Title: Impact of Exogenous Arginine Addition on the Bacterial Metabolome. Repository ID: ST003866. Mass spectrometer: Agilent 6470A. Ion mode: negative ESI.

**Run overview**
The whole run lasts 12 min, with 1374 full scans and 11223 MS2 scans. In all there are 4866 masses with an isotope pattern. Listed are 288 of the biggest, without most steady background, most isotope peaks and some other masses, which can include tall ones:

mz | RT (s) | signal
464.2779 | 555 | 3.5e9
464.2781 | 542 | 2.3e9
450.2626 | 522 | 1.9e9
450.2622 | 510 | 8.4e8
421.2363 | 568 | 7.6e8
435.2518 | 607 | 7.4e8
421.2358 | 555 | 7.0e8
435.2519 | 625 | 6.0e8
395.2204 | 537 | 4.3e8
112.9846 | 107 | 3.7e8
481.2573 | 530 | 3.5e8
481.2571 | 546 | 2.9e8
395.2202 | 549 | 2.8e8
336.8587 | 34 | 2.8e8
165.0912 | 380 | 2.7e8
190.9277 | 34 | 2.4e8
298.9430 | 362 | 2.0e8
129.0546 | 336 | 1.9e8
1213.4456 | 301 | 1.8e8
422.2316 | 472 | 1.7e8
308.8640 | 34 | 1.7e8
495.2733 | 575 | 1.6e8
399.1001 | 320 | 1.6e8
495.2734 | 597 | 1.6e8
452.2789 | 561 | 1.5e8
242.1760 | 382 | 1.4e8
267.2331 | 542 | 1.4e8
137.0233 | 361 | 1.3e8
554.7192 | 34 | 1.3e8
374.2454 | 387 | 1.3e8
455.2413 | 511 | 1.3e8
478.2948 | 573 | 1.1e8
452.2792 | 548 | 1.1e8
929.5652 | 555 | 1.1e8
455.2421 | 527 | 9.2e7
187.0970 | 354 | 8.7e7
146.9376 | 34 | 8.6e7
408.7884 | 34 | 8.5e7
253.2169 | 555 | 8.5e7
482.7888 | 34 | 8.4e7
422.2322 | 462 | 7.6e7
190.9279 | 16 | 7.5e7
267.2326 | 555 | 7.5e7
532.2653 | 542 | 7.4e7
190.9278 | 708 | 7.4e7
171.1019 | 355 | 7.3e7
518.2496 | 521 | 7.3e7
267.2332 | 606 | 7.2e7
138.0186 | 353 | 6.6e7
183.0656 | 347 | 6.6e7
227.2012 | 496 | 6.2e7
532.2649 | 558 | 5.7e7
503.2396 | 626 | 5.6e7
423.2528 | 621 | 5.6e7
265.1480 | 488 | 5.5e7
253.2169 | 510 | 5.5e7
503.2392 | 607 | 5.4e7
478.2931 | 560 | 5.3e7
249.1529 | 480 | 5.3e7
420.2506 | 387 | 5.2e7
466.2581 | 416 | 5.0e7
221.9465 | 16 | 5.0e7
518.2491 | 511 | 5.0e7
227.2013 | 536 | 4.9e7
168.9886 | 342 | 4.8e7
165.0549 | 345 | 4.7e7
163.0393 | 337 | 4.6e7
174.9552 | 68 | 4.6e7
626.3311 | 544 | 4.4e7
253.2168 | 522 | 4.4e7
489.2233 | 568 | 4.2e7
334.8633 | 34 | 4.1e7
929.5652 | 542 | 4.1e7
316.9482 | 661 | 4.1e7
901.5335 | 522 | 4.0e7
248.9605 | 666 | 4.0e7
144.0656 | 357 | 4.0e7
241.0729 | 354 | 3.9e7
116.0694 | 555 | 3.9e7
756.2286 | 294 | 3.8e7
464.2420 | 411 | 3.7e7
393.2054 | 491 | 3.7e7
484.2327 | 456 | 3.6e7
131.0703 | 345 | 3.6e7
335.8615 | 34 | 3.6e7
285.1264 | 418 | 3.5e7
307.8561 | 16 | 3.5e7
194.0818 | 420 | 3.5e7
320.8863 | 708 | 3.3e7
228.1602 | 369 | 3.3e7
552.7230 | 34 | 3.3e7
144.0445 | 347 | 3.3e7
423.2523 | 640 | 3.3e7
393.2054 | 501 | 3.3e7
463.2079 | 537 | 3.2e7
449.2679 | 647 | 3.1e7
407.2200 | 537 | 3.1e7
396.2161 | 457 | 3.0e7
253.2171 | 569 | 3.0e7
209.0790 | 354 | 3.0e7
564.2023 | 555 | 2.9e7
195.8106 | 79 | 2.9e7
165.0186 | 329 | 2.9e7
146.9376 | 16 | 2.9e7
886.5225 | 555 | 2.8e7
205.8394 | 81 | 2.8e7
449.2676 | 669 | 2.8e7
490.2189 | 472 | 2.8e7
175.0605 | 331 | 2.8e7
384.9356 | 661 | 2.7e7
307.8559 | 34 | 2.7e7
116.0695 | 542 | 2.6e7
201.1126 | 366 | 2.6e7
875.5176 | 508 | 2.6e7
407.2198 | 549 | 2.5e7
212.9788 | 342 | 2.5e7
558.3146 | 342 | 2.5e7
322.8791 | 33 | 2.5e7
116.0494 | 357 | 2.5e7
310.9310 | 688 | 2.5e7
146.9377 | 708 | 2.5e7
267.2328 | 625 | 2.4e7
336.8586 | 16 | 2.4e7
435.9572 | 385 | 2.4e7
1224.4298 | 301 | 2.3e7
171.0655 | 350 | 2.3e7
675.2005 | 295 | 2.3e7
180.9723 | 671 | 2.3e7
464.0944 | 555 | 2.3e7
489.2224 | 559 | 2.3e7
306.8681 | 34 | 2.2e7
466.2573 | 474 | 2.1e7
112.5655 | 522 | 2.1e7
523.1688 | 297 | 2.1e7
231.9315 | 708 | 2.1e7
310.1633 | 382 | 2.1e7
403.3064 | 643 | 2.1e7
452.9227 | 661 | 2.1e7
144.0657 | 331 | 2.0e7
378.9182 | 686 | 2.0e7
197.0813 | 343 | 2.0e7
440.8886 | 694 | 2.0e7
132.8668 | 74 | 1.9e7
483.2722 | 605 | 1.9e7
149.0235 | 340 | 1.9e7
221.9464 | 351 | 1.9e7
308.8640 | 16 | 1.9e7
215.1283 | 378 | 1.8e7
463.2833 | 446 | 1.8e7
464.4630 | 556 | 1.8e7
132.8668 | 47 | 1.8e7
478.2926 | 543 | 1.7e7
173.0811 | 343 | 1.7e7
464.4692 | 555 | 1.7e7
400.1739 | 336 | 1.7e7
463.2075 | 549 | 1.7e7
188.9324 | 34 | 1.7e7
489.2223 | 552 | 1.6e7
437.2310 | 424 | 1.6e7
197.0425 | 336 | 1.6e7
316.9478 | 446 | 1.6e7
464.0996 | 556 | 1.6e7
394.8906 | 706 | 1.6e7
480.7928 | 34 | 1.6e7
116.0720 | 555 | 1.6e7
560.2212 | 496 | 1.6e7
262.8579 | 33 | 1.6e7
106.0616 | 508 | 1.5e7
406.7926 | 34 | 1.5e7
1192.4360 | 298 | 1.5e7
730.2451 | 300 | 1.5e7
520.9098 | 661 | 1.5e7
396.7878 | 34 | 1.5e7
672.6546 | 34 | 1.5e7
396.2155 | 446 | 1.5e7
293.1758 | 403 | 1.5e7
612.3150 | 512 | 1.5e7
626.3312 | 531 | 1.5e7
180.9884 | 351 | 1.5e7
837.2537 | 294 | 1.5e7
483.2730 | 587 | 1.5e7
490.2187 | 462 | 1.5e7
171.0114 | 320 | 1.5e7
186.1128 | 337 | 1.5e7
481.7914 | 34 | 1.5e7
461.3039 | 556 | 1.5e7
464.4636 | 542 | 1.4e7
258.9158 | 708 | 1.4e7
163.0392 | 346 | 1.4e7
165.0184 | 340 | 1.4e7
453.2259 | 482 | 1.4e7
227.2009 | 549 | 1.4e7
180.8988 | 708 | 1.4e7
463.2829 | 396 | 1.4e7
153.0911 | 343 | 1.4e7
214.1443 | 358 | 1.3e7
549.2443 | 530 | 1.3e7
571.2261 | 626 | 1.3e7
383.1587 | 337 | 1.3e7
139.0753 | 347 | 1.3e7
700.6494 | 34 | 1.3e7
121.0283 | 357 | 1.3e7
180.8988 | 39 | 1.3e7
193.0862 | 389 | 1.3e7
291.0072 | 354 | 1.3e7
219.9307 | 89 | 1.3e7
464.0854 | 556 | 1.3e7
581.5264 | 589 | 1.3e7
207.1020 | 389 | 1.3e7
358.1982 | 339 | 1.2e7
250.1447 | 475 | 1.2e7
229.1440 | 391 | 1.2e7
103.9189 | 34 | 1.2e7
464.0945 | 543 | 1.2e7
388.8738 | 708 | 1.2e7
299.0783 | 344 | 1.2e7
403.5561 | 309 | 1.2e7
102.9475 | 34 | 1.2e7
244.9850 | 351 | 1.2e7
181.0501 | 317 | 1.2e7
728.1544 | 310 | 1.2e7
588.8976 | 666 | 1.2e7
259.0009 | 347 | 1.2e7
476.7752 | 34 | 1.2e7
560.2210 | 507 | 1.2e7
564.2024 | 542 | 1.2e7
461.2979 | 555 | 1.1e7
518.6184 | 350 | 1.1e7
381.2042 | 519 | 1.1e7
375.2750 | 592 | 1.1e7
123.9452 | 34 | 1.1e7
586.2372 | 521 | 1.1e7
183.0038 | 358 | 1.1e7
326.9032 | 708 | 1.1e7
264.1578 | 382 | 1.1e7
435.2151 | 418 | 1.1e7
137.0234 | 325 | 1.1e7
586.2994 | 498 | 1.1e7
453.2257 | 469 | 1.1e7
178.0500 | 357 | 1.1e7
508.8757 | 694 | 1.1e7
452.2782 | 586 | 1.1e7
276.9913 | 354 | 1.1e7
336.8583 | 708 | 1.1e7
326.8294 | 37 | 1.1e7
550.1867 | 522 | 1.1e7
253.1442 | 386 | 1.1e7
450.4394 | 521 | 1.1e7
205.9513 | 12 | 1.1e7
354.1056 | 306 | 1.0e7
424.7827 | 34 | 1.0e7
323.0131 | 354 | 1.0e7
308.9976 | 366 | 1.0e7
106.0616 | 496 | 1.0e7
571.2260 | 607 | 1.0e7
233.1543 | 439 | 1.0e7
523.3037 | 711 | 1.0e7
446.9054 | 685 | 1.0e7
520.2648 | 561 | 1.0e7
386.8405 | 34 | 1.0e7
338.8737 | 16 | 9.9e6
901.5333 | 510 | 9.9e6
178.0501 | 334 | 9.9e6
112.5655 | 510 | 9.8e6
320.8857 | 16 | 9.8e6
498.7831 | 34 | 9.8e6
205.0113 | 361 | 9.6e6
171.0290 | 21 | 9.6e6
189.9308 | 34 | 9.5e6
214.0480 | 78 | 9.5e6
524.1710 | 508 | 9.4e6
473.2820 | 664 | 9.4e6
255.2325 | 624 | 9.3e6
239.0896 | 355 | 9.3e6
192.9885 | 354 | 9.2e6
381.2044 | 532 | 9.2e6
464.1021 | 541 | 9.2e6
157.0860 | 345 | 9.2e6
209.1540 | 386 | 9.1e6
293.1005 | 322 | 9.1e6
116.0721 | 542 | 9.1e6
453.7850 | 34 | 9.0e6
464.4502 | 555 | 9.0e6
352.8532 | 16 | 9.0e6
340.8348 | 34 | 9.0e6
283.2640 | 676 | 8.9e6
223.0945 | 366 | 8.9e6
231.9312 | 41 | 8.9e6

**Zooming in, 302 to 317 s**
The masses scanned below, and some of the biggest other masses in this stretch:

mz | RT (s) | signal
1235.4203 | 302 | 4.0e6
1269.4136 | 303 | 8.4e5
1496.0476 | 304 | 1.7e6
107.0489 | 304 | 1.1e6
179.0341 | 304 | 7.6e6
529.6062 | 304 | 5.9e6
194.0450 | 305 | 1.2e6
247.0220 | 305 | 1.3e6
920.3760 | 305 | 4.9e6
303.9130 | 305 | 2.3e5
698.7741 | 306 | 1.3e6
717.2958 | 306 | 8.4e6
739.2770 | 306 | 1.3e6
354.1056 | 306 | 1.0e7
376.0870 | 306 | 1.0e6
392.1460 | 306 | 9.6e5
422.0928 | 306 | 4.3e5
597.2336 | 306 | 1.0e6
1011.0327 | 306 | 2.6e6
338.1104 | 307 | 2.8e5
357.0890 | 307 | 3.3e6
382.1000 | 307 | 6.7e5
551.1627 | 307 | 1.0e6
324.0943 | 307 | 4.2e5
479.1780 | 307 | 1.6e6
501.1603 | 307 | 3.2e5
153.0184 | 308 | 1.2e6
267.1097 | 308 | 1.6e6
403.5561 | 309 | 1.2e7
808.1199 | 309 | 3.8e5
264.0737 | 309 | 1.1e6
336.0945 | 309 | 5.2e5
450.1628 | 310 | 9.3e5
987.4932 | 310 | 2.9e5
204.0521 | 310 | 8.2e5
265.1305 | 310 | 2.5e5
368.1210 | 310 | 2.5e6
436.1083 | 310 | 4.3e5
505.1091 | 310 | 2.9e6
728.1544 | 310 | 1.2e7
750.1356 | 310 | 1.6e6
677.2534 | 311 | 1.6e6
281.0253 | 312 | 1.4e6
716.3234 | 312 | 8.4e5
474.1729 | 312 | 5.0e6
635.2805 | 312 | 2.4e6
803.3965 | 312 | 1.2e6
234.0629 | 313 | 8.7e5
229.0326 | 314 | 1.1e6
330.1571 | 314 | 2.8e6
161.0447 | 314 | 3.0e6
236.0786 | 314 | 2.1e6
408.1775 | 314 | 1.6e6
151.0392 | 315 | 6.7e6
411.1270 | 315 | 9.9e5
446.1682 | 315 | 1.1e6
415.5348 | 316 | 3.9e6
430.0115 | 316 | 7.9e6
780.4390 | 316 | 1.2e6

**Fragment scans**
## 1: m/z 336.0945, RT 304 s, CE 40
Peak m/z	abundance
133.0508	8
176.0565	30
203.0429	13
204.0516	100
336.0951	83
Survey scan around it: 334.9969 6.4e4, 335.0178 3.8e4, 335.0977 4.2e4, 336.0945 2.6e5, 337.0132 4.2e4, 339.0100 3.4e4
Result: Likely formula C13H15N5O6 ([M-H]-, ion C13H14N5O6-). Estimated probability 0.98. Class: Purine nucleosides.
Peaks:
- 336.0951 = precursor
- 204.0516 = C8H6N5O2-

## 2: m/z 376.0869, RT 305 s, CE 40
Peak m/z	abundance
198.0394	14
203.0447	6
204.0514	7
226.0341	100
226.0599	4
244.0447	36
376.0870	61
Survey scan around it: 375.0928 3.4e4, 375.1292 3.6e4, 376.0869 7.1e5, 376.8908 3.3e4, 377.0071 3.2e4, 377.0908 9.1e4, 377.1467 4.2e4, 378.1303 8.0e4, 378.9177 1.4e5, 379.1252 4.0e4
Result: Likely formula C13H17N5O7 ([M+Na-2H]-, ion C13H15N5NaO7-). Estimated probability 0.93. Class: Purine nucleosides. This ion alone may not settle the call.

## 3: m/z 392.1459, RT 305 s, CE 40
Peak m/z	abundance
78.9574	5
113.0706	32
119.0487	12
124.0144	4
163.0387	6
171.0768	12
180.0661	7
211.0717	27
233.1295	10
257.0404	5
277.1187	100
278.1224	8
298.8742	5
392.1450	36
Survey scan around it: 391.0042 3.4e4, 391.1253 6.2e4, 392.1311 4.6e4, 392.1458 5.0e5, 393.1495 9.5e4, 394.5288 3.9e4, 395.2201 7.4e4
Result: Likely formula C18H23N3O7 ([M-H]-, ion C18H22N3O7-). Estimated probability 0.99.
Peaks:
- 392.1450 = precursor
- 277.1187 = C14H17N2O4-
- 257.0404 = C9H9N2O7-
- 233.1295 = C13H17N2O2-
- 211.0717 = C9H11N2O4-
- 180.0661 = C9H10NO3-
- 171.0768 = C7H11N2O3-
- 163.0387 = C9H7O3-
- 124.0144 = C4H2N3O2-
- 119.0487 = C8H7O-
- 113.0706 = C5H9N2O-
Candidates for C18H23N3O7 [M-H]-, with the chance of each:
- Asp-Pro-Tyr, NC(CC(=O)O)C(=O)N1CCCC1C(=O)NC(Cc1ccc(O)cc1)C(=O)O 44%
- something else 56%

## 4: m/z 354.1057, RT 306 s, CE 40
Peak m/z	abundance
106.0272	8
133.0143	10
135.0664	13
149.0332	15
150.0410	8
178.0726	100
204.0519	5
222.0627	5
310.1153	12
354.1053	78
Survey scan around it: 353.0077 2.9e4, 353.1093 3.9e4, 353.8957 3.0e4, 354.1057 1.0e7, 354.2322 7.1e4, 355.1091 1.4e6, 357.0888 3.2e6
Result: Appears at about the same time as scan 2, and the two masses fit one molecule, C13H17N5O7, as [M+Na-2H]- there and [M-H]- here. That would make the ion C13H16N5O7-.
Peaks:
- 354.1053 = precursor
- 310.1153 = C12H16N5O5- (loss of CO2)
- 222.0627 = C8H8N5O3-
- 178.0726 = C7H8N5O-
Candidates for C13H17N5O7 [M-H]-, with the chance of each:
- CC(Nc1nc(O)c2ncn(C3OC(CO)C(O)C3O)c2n1)C(=O)O 17%
- CC(C(=O)O)C12N=CN(C3OC(CO)C(O)C3O)C1=NC(=N)NC2=O 3%
- something else 80%

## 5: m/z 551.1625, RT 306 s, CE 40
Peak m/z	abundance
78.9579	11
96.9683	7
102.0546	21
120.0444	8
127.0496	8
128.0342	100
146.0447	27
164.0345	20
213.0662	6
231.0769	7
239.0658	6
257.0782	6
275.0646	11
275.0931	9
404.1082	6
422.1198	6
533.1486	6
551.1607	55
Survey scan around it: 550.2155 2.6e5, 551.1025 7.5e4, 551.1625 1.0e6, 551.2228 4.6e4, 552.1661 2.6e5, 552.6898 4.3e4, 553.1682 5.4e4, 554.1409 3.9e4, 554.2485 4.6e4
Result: Likely formula C23H28N4O12 ([M-H]-, ion C23H27N4O12-). Estimated probability 0.78.
Peaks:
- 551.1607 = precursor
- 533.1486 = C23H25N4O11- (loss of H2O)
- 422.1198 = C18H20N3O9-
- 404.1082 = C18H18N3O8-
- 275.0646 = C13H11N2O5-
- 239.0658 = C10H11N2O5-
- 231.0769 = C12H11N2O3-
- 213.0662 = C12H9N2O2-
- 164.0345 = C8H6NO3-
- 146.0447 = C5H8NO4-
- 128.0342 = C5H6NO3-
- 127.0496 = C5H7N2O2-
- 120.0444 = C7H6NO-
- 102.0546 = C4H8NO2-
Candidates for C23H28N4O12 [M-H]-, with the chance of each:
- O=CNc1ccc(C(=O)NC(CCC(=O)NC(CCC(=O)NC(CCC(=O)O)C(=O)O)C(=O)O)C(=O)O)cc1 (in silico) 14%
- something else 86%

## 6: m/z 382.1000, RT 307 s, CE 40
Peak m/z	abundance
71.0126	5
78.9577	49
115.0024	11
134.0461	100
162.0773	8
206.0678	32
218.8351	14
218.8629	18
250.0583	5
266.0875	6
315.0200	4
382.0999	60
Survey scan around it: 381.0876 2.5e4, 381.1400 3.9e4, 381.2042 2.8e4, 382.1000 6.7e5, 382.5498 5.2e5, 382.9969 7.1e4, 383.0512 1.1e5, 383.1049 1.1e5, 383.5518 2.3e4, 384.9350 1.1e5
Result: Appears at about the same time as scan 1, and the two masses fit one molecule, C13H15N5O6, as [M-H]- there and [M+HCOO]- here. The ion is then C14H16N5O8-.
Peaks:
- 382.0999 = precursor
- 250.0583 = C9H8N5O4-
- 206.0678 = C8H8N5O2-
- 115.0024 = C4H3O4-
- 71.0126 = C3H3O2-

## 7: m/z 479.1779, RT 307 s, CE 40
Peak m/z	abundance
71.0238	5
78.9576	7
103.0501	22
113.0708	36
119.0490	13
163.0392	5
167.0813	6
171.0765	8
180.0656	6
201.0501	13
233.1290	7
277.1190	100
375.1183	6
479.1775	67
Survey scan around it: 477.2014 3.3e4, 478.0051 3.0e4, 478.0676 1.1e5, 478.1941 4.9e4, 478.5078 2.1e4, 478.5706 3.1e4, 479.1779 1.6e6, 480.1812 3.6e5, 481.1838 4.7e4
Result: Likely formula C21H28N4O9 ([M-H]-, ion C21H27N4O9-). Estimated probability 0.99.
Peaks:
- 479.1775 = precursor
- 375.1183 = C18H19N2O7-
- 233.1290 = C13H17N2O2-
- 201.0501 = C7H9N2O5-
- 180.0656 = C9H10NO3-
- 171.0765 = C7H11N2O3-
- 167.0813 = C8H11N2O2-
- 163.0392 = C9H7O3-
- 119.0490 = C8H7O-
- 113.0708 = C5H9N2O-
- 103.0501 = C3H7N2O2-
- 71.0238 = C2H3N2O-
Candidates for C21H28N4O9 [M-H]-, with the chance of each:
- NC(CO)C(=O)NC(CC(=O)O)C(=O)N1CCCC1C(=O)NC(Cc1ccc(O)cc1)C(=O)O (in silico) 17%
- something else 83%

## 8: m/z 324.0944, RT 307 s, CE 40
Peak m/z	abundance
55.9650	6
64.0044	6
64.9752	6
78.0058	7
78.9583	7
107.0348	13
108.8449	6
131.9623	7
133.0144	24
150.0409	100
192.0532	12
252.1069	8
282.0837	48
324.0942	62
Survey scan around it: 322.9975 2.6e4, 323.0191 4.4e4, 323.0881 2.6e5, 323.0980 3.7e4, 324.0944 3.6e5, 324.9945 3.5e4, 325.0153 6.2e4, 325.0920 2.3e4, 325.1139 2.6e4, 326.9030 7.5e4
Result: Likely formula C12H15N5O6 ([M-H]-, ion C12H14N5O6-). Estimated probability 0.94. Class: Purine nucleosides.
Peaks:
- 324.0942 = precursor
- 282.0837 = C10H12N5O5- (loss of C2H2O)
- 252.1069 = C10H14N5O3- (loss of C2O3)
Candidates for C12H15N5O6 [M-H]-, with the chance of each:
- CC(=O)NC1=NC(=O)C2N=CN(C3OC(CO)C(O)C3O)C2=N1 24%
- CC(=O)OCC1OC(n2cnc3c(=O)[nH]c(N)nc32)C(O)C1O 4%
- something else 72%

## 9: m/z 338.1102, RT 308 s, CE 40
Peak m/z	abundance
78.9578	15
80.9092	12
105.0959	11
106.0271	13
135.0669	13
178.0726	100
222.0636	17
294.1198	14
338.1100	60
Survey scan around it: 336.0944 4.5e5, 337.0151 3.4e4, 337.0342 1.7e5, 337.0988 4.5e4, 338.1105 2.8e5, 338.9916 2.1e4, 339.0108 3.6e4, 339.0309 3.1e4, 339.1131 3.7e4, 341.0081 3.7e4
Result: [M-H]- of C13H17N5O6; best candidate, uncertain: CC(Nc1nc2c(ncn2C2CC(O)C(CO)O2)c(=O)[nH]1)C(=O)O. Estimated probability 0.63.
Peaks:
- 338.1100 = precursor
- 294.1198 = C12H16N5O4- (loss of CO2)
Candidates for C13H17N5O6 [M-H]-, with the chance of each:
- CC(Nc1nc2c(ncn2C2CC(O)C(CO)O2)c(=O)[nH]1)C(=O)O 63%
- something else 37%

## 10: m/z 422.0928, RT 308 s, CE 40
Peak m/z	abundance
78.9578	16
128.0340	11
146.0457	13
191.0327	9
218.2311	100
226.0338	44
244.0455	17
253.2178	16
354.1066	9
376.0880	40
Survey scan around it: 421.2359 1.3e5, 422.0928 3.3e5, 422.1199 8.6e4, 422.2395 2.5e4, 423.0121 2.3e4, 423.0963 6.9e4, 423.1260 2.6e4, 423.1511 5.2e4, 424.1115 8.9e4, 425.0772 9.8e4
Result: Elutes with scan 2, and together they fit one molecule, C13H17N5O7, as [M+Na-2H]- there and [M-H+HCOONa]- here. That would make the ion C14H17N5NaO9-.

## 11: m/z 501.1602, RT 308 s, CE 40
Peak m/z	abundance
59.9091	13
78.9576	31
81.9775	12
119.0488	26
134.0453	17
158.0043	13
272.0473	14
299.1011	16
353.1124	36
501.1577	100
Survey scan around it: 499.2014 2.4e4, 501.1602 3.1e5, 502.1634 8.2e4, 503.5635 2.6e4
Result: Appears at about the same time as scan 7, and the two masses fit one molecule, C21H28N4O9, as [M-H]- there and [M+Na-2H]- here. The ion is then C21H26N4NaO9-.
Peaks:
- 501.1577 = precursor
- 134.0453 = C4H8NO4-

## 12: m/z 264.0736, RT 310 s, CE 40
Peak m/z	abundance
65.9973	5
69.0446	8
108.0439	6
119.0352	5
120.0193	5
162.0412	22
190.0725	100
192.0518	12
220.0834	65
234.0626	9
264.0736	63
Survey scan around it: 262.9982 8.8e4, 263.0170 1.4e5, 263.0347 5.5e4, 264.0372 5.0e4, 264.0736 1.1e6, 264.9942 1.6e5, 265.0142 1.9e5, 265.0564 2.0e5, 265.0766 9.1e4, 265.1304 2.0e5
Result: Likely formula C10H11N5O4 ([M-H]-, ion C10H10N5O4-). Estimated probability 0.87. Class: Pteridines and derivatives.
Peaks:
- 264.0736 = precursor
- 234.0626 = C9H8N5O3- (loss of CH2O)
- 220.0834 = C9H10N5O2- (loss of CO2)
- 192.0518 = C7H6N5O2- (loss of C3H4O2)
- 190.0725 = C8H8N5O- (loss of C2H2O3)
- 162.0412 = C6H4N5O-
- 108.0439 = C6H6NO-
- 69.0446 = C3H5N2-
- 65.9973 = C3NO-

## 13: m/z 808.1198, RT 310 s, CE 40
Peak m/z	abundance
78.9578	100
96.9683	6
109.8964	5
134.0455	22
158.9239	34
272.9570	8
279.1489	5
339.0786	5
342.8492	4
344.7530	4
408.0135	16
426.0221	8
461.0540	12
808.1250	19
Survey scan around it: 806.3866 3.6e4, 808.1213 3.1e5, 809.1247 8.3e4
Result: [M-H]- of C23H38N7O17P3S: Acetyl-CoA, CC(=O)SCCNC(=O)CCNC(=O)C(O)C(C)(C)COP(=O)(O)OP(=O)(O)OCC1OC(n2cnc3c(N)ncnc32)C(O)C1OP(=O)(O)O, or an isomer much like it. Estimated probability 0.90.
Peaks:
- 96.9683 = H2O4P-
- 78.9578 = O3P-
Candidates for C23H38N7O17P3S [M-H]-, with the chance of each:
- Acetyl-CoA, CC(=O)SCCNC(=O)CCNC(=O)C(O)C(C)(C)COP(=O)(O)OP(=O)(O)OCC1OC(n2cnc3c(N)ncnc32)C(O)C1OP(=O)(O)O 28%
- CC(C)(COP(=O)(O)OP(=O)(O)OCC1OC(n2cnc3c(N)ncnc32)C(O)C1OP(=O)(O)O)C(O)C(=O)NCCC(=O)NCCSCC=O 4%
- CC(=O)SCCNC(=O)CCNC(=O)C(O)C(C)(C)COP(=O)(O)OP(=O)(O)OCC1OC(n2cnc3c(N)ncnc32)C(OP(=O)(O)O)C1O 3%
- something else 65%

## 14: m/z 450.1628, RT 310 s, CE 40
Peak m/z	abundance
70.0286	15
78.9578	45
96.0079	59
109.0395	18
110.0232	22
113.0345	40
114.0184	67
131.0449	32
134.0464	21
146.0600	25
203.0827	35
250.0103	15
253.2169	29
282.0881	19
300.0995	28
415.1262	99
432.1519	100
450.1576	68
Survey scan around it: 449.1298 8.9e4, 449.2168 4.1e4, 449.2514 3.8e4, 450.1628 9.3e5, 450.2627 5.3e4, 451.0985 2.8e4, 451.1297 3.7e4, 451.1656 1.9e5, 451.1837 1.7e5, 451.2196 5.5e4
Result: Losses from the precursor: H2O to 432.1519, H2O + NH3 to 415.1262. Tentative formulas, best first: C17H29N3O9P-, score 0.28.

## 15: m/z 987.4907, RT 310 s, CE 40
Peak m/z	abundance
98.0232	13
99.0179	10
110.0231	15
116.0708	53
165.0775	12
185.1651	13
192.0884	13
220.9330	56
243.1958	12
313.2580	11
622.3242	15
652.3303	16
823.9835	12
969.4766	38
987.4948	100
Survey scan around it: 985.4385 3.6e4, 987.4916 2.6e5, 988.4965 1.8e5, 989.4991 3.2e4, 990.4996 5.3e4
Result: Losses from the precursor: H2O to 969.4766.

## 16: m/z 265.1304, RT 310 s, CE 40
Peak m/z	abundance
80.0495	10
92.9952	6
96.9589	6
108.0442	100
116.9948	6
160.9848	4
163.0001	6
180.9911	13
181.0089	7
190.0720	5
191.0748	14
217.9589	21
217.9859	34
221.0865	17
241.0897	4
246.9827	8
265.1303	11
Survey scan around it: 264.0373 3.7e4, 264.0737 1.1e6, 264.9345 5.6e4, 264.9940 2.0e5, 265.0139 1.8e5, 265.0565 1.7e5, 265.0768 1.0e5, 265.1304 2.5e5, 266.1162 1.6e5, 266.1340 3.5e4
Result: Ion formula probably C11H22ClN2O3-. This ion alone may not settle the call. Estimated probability 0.60. The spectrum may be mixed.
Peaks:
- 265.1303 = precursor
- 108.0442 = C6H6NO-
- 80.0495 = C5H6N-

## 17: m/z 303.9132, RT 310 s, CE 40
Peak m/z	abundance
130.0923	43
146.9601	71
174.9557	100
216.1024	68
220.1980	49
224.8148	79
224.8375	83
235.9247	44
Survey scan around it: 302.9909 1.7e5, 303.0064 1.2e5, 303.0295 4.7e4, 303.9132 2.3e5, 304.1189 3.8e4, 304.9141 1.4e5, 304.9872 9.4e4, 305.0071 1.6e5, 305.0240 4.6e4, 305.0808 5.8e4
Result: Likely inorganic or metal-containing ion. Estimated probability 0.65.

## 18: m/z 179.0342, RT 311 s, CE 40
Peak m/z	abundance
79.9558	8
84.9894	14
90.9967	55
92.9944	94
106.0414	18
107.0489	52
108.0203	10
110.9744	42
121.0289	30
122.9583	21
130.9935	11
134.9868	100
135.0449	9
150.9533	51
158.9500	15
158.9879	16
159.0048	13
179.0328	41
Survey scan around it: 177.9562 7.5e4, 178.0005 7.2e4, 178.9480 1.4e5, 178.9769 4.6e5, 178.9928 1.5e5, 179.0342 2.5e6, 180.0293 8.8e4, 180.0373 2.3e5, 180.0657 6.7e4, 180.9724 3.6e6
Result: Likely formula C9H8O4 ([M-H]-, ion C9H7O4-). Much of the strong signal is not assigned to this ion.

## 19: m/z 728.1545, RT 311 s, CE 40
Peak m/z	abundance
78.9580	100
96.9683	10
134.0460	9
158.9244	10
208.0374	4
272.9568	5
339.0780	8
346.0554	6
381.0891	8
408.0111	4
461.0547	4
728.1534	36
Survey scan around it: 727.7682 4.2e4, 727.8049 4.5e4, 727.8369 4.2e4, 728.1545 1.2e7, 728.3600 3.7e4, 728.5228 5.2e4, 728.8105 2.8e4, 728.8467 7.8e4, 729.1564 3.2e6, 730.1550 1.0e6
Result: Likely formula C23H37N7O14P2S ([M-H]-, ion C23H36N7O14P2S-). Estimated probability 0.97. Class: Fatty Acyls.
Peaks:
- 728.1534 = precursor
- 96.9683 = H2O4P-
- 78.9580 = O3P-
Candidates for C23H37N7O14P2S [M-H]-, with the chance of each:
- 3'-dephospho-acetyl-coenzyme A, CC(=O)SCCNC(=O)CCNC(=O)C(O)C(C)(C)COP(=O)(O)OP(=O)(O)OCC1OC(n2cnc3c(N)ncnc32)C(O)C1O 43%
- something else 57%

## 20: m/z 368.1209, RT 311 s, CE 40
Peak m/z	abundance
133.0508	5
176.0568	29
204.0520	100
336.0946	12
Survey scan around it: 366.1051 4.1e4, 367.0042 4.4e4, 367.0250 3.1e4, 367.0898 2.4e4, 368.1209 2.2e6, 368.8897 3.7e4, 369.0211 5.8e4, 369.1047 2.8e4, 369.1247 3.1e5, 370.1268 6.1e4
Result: Likely formula C14H19N5O7 ([M-H]-, ion C14H18N5O7-). Estimated probability 0.99. Class: Purine nucleosides.
Peaks:
- 336.0946 = C13H14N5O6- (loss of CH4O)
Candidates for C14H19N5O7 [M-H]-, with the chance of each:
- N2-(1-Methoxycarbonylethyl)guanosine, COC(=O)C(C)Nc1nc2c(ncn2C2OC(CO)C(O)C2O)c(=O)[nH]1 46%
- something else 54%

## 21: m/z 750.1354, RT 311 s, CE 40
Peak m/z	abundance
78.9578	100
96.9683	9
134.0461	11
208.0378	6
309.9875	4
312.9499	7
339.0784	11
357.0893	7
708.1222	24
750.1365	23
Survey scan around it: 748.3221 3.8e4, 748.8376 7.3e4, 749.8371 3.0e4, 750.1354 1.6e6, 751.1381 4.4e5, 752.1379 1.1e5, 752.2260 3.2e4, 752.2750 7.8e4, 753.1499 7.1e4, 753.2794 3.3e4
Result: Elutes with scan 19, and the two masses fit one molecule, C23H37N7O14P2S, as [M-H]- there and [M+Na-2H]- here. Tentatively 3'-dephospho-acetyl-coenzyme A, CC(=O)SCCNC(=O)CCNC(=O)C(O)C(C)(C)COP(=O)(O)OP(=O)(O)OCC1OC(n2cnc3c(N)ncnc32)C(O)C1O or a related isomer (C23H37N7O14P2S, [M+Na-2H]-). Estimated probability 0.51. Class: Fatty Acyls. This ion alone may not settle the call.
Peaks:
- 750.1365 = precursor
- 96.9683 = H2O4P-
- 78.9578 = O3P-

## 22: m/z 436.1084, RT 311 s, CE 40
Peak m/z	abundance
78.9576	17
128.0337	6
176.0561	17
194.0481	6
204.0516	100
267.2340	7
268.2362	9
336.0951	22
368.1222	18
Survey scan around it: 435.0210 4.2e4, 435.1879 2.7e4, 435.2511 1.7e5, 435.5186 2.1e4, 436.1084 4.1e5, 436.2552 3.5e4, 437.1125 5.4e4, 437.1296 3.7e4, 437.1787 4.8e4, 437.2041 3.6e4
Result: Elutes with scan 20, and the two masses fit one molecule, C14H19N5O7, as [M-H]- there and [M-H+HCOONa]- here. That would make the ion C15H19N5NaO9-.
Peaks:
- 368.1222 = C14H18N5O7- (loss of CHNaO2)
- 336.0951 = C13H14N5O6-

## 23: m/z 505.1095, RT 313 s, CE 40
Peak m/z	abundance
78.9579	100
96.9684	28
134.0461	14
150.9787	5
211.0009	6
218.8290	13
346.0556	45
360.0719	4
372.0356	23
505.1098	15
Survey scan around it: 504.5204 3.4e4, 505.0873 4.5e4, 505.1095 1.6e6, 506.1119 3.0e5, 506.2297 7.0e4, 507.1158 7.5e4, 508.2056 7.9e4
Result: Likely formula C16H23N6O11P ([M-H]-, ion C16H22N6O11P-). Estimated probability 0.91. Class: Purine nucleotides.
Peaks:
- 505.1098 = precursor
- 96.9684 = H2O4P-
- 78.9579 = O3P-
Candidates for C16H23N6O11P [M-H]-, with the chance of each:
- COC(=O)C(NC(=O)Nc1ncnc2c1ncn2C1OC(COP(=O)(O)O)C(O)C1O)C(C)O (in silico) 15%
- something else 85%

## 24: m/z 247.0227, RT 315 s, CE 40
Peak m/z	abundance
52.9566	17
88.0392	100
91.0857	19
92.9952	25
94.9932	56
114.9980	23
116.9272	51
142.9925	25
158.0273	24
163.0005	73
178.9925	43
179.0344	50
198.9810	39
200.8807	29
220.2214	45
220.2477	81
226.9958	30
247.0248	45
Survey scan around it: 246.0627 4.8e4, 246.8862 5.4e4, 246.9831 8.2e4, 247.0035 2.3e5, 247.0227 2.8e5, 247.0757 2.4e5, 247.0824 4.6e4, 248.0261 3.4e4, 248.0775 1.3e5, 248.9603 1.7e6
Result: Elutes with scan 18, and the two masses fit one molecule, C9H8O4, as [M-H]- there and [M-H+HCOONa]- here. So this ion is probably C10H8NaO6-.

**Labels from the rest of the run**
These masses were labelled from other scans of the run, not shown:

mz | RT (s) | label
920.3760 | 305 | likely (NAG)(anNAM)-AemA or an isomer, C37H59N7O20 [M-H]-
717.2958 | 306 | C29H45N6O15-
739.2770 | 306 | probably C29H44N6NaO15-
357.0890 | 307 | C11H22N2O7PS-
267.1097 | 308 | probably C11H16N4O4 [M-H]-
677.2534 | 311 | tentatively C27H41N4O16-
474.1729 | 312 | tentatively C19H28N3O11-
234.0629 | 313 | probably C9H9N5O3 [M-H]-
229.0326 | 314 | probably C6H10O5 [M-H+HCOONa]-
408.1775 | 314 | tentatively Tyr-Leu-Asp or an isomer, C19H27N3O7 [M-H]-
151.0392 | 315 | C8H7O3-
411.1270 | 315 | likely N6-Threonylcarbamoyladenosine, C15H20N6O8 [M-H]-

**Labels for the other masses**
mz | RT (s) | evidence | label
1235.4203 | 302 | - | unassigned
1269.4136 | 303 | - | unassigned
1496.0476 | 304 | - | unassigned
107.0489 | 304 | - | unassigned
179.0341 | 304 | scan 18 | probably C9H8O4 [M-H]- (the spectrum may be mixed)
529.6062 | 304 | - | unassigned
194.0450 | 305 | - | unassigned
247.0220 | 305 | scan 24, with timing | probably [M-H+HCOONa]- of the molecule that gives 179.0341 (C9H8O4)
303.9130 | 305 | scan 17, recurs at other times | probably an inorganic or metal-containing ion (perhaps background, or a peak's tail)
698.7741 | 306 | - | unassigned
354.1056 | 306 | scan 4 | probably C13H17N5O7 [M-H]-
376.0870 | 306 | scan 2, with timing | probably [M+Na-2H]- of the molecule that gives 354.1056 (C13H17N5O7)
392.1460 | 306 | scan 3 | probably C18H23N3O7 [M-H]-
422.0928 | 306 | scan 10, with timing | probably [M-H+HCOONa]- of the molecule that gives 354.1056 (C13H17N5O7)
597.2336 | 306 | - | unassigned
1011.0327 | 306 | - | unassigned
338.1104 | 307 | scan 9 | tentatively CC(Nc1nc2c(ncn2C2CC(O)C(CO)O2)c(=O)[nH]1)C(=O)O, C13H17N5O6 [M-H]-
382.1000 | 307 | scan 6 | C14H16N5O8-
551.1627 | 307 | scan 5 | probably C23H28N4O12 [M-H]-
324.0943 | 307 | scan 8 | probably C12H15N5O6 [M-H]-
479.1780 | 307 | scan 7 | probably C21H28N4O9 [M-H]-
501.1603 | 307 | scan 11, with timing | probably [M+Na-2H]- of the molecule that gives 479.1780 (C21H28N4O9)
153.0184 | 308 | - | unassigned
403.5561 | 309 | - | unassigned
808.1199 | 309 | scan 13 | Acetyl-CoA or an isomer, C23H38N7O17P3S [M-H]-
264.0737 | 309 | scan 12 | probably C10H11N5O4 [M-H]-
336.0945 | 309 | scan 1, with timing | C13H14N5O6-, probably an in-source fragment of the molecule that gives 368.1210 (C14H19N5O7)
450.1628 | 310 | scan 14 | unassigned
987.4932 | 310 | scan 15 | unassigned
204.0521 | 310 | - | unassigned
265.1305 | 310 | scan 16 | tentatively C11H22ClN2O3- (the spectrum may be mixed)
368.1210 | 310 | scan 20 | probably C14H19N5O7 [M-H]-
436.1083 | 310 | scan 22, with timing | probably [M-H+HCOONa]- of the molecule that gives 368.1210 (C14H19N5O7)
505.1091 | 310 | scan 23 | probably C16H23N6O11P [M-H]-
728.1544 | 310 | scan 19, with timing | probably [M-H]- of the molecule that gives 750.1356 (tentatively 3'-dephospho-acetyl-coenzyme A or an isomer)
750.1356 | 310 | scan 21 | tentatively 3'-dephospho-acetyl-coenzyme A or an isomer, C23H37N7O14P2S [M+Na-2H]-
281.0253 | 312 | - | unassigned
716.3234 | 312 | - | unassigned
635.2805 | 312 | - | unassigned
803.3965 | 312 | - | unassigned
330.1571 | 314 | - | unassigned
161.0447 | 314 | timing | probably [M-H]- of the molecule that gives 229.0326 (C6H10O5)
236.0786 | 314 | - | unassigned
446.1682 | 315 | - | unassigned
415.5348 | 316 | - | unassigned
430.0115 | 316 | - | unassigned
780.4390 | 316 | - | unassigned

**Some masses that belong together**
- At 304 s, 2 masses probably come from one molecule, C9H8O4: 179.0341 [M-H]- and 247.0220 [M-H+HCOONa]-.
- At 306 s, 3 masses probably come from one molecule, C13H17N5O7: 354.1056 [M-H]-, 376.0870 [M+Na-2H]- and 422.0928 [M-H+HCOONa]-.
- At 307 s, 2 masses probably come from one molecule, C21H28N4O9: 479.1780 [M-H]- and 501.1603 [M+Na-2H]-.
- At 310 s, 2 masses probably come from one molecule, tentatively 3'-dephospho-acetyl-coenzyme A or an isomer (C23H37N7O14P2S): 750.1356 [M+Na-2H]- and 728.1544 [M-H]-.
- At 310 s, 3 masses probably come from one molecule, C14H19N5O7: 368.1210 [M-H]-, 436.1083 [M-H+HCOONa]- and 336.0945 fragment.
- At 314 s, 2 masses probably come from one molecule, C6H10O5: 229.0326 [M-H+HCOONa]- and 161.0447 [M-H]-.